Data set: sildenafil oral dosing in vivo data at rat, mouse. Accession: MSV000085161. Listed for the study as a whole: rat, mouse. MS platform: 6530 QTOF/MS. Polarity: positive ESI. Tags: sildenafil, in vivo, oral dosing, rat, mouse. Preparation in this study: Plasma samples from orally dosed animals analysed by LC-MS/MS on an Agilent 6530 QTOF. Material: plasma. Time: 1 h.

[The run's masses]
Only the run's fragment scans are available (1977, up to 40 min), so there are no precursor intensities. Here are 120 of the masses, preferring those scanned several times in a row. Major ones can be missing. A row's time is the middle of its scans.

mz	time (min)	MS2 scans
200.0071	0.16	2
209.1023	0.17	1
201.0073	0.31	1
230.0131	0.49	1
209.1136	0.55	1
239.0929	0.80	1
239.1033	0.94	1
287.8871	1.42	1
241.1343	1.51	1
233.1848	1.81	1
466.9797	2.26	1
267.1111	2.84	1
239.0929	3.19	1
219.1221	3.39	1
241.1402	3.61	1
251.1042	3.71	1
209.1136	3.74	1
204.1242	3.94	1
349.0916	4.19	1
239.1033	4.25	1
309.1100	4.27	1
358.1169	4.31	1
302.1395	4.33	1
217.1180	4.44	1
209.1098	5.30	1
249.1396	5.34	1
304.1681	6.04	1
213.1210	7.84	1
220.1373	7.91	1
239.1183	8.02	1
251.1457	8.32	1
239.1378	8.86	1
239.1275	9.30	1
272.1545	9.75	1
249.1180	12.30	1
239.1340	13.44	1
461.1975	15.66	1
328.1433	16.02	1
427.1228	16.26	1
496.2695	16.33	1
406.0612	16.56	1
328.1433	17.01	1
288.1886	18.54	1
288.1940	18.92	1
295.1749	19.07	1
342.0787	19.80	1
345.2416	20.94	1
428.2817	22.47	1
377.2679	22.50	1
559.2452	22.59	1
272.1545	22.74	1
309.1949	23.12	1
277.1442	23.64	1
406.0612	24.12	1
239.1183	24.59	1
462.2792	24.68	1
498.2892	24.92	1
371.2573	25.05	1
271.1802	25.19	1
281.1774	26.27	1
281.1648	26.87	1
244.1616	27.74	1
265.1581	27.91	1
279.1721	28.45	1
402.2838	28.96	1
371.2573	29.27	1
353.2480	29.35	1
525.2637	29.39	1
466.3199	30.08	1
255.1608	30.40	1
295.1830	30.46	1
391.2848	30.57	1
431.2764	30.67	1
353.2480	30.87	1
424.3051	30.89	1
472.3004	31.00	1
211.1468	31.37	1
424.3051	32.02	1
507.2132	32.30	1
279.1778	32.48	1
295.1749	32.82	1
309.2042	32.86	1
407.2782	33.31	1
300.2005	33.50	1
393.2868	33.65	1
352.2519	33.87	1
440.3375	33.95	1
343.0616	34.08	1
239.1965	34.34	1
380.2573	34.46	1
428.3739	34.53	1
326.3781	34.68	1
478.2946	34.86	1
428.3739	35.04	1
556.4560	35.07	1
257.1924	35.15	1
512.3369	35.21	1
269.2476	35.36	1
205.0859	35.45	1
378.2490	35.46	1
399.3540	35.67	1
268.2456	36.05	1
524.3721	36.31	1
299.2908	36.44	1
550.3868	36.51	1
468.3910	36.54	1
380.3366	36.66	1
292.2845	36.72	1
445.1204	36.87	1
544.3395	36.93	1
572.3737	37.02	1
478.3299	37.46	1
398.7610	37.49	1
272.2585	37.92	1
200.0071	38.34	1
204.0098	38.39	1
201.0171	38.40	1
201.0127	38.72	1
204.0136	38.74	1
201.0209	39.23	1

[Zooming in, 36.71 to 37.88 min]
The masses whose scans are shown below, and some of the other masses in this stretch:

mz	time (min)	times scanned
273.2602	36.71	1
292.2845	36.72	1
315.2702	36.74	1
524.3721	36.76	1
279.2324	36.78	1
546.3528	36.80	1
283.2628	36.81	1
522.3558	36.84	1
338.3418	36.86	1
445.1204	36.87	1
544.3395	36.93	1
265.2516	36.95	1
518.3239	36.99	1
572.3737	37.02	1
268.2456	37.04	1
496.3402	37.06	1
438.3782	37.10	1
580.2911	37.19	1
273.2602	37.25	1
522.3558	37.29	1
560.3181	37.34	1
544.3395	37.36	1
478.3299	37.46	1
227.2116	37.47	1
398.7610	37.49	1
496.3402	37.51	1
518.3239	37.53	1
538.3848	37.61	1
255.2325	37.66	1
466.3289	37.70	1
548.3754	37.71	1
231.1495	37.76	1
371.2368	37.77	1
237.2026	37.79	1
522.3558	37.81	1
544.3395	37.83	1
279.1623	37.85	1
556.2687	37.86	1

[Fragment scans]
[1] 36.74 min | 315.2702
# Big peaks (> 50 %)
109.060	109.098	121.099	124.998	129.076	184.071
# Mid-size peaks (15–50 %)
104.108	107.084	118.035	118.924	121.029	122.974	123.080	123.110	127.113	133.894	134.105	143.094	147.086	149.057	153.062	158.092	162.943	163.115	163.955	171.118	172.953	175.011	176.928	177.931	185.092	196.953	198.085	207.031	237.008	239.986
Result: By mass alone: 127.113 C8H15O+, 104.108 C5H14NO+. Possible markers: 104.108 (choline). No formula scored well. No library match.

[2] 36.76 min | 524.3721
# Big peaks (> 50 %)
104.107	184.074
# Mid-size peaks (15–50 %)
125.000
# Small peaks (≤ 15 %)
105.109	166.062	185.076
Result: LPC 18:0, C26H54NO7P, [M+H]+; lysophosphatidylcholine by its class-specific fragments.
Assigned peaks: 104.107 = C5H14NO+; 125.000 = C2H6O4P+; 166.062 = C5H13NO3P+; 184.074 = C5H15NO4P+

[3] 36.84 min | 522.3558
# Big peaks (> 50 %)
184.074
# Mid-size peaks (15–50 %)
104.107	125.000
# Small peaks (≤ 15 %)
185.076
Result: lysophosphatidylcholine; LPC 18:1; C26H52NO7P; [M+H]+.
Assigned peaks: 104.107 = C5H14NO+; 125.000 = C2H6O4P+; 184.074 = C5H15NO4P+

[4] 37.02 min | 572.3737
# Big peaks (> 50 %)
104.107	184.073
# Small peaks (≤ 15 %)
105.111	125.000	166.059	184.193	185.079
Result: lysophosphatidylcholine; LPC 22:4; C30H54NO7P; [M+H]+.
Assigned peaks: 104.107 = C5H14NO+; 125.000 = C2H6O4P+; 184.073 = C5H15NO4P+

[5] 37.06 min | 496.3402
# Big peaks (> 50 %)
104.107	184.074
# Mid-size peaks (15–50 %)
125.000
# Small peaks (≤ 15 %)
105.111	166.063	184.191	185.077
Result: Lipid: LPC 16:0 (C24H50NO7P, [M+H]+).
Assigned peaks: 104.107 = C5H14NO+; 125.000 = C2H6O4P+; 166.063 = C5H13NO3P+; 184.074 = C5H15NO4P+

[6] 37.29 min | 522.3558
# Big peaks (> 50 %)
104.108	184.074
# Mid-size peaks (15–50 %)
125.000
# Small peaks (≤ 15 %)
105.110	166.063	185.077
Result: Level 3: LPC 18:1 | C26H52NO7P | [M+H]+. Double-bond position and branching are not determined.
Assigned peaks: 104.108 = C5H14NO+; 125.000 = C2H6O4P+; 166.063 = C5H13NO3P+; 184.074 = C5H15NO4P+

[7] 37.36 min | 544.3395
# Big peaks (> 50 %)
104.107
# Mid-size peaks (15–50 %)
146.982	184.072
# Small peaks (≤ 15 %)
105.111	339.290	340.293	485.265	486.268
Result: Tentative: LPC 18:1 (C26H52NO7P, [M+Na]+).
Assigned peaks: 104.107 = C5H14NO+; 146.982 = C2H5NaO4P+; 339.290 = C21H39O3+

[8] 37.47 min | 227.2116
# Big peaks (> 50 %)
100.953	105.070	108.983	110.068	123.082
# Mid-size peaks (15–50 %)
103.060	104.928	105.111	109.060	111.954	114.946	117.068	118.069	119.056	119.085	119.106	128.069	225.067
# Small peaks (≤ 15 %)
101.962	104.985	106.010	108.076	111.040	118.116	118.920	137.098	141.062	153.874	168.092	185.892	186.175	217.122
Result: No formula scored well. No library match.

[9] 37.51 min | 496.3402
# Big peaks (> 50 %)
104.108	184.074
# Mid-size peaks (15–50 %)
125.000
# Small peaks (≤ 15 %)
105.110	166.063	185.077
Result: Fragments are those of a lysophosphatidylcholine. Mass fits LPC 16:0, C24H50NO7P, as [M+H]+. The spectrum gives chain length, not branching or attachment site.
Assigned peaks: 104.108 = C5H14NO+; 125.000 = C2H6O4P+; 166.063 = C5H13NO3P+; 184.074 = C5H15NO4P+

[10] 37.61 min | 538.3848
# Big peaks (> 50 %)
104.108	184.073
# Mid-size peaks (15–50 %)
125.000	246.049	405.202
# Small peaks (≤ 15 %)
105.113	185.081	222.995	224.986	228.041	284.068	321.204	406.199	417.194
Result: LPC 19:0, C27H56NO7P, [M+H]+; lysophosphatidylcholine by its class-specific fragments.
Assigned peaks: 104.108 = C5H14NO+; 125.000 = C2H6O4P+; 184.073 = C5H15NO4P+; 185.081 = C9H13O4+

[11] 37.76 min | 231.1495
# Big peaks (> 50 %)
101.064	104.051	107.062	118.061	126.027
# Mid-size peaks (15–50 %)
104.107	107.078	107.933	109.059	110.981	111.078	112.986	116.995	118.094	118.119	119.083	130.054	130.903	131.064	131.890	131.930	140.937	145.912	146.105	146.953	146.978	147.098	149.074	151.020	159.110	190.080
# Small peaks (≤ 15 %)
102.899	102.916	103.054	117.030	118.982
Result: By mass alone: 103.054 C8H7+. No formula scored well. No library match.

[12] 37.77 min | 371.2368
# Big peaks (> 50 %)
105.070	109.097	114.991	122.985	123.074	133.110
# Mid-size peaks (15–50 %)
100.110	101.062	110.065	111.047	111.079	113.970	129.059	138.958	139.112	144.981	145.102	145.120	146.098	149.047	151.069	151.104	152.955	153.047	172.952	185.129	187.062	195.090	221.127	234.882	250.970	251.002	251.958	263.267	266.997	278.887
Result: By mass alone: 145.102 C11H13+, 105.070 C8H9+. No formula scored well. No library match.

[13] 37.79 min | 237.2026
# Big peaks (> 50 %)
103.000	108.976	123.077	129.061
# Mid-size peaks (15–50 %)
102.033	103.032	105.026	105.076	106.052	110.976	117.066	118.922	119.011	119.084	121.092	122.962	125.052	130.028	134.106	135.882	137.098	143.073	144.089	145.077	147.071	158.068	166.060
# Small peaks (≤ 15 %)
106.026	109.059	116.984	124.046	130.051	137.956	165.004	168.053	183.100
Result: No formula scored well. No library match.

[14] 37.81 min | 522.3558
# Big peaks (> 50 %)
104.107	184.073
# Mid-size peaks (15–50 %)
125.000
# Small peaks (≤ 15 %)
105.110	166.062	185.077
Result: LPC 18:1, C26H52NO7P, [M+H]+; lysophosphatidylcholine by its class-specific fragments.
Assigned peaks: 104.107 = C5H14NO+; 125.000 = C2H6O4P+; 184.073 = C5H15NO4P+

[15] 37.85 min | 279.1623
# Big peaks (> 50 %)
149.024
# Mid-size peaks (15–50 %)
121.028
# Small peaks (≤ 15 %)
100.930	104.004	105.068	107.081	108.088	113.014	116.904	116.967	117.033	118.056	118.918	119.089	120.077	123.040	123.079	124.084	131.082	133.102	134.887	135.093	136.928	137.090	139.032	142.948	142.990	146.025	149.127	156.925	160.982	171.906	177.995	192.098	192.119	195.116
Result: By mass alone: 133.102 C10H13+, 107.081 C3H11N2O2+. No formula scored well. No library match.

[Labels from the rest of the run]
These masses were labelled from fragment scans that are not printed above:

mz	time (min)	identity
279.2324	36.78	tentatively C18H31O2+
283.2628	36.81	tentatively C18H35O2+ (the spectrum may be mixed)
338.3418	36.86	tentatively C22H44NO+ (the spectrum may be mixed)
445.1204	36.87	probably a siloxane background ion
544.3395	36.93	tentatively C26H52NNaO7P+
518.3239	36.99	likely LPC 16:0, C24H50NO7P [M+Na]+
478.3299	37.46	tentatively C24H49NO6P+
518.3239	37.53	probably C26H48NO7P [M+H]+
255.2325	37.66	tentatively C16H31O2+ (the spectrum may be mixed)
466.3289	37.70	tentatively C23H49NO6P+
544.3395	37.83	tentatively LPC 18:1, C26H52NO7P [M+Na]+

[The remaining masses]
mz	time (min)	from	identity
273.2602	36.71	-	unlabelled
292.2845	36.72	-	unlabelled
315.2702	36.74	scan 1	unlabelled
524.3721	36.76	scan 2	LPC 18:0, C26H54NO7P [M+H]+
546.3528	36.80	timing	probably [M+Na]+ of the molecule that gives 524.3721 (LPC 18:0)
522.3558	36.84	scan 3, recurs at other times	LPC 18:1, C26H52NO7P [M+H]+ (perhaps background, or a peak's tail)
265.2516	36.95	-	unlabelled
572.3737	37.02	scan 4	LPC 22:4, C30H54NO7P [M+H]+
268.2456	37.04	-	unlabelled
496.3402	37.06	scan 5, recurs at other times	LPC 16:0, C24H50NO7P [M+H]+ (perhaps background, or a peak's tail)
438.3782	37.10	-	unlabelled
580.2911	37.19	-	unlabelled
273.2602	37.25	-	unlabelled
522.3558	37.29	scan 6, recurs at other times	LPC 18:1, C26H52NO7P [M+H]+ (perhaps background, or a peak's tail)
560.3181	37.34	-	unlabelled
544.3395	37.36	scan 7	tentatively LPC 18:1 or an isomer, C26H52NO7P [M+Na]+
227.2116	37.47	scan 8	unlabelled
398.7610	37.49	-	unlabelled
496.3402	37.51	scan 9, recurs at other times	LPC 16:0, C24H50NO7P [M+H]+ (perhaps background, or a peak's tail)
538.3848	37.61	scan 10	LPC 19:0, C27H56NO7P [M+H]+
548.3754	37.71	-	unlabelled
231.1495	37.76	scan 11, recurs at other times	unlabelled (perhaps background, or a peak's tail)
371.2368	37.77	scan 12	unlabelled
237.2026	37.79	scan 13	unlabelled
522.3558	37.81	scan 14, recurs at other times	LPC 18:1, C26H52NO7P [M+H]+ (perhaps background, or a peak's tail)
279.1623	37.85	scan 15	unlabelled
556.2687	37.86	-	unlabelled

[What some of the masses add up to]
- At 36.76 min, 2 masses probably come from one molecule, LPC 18:0 (C26H54NO7P): 524.3721 [M+H]+ and 546.3528 [M+Na]+.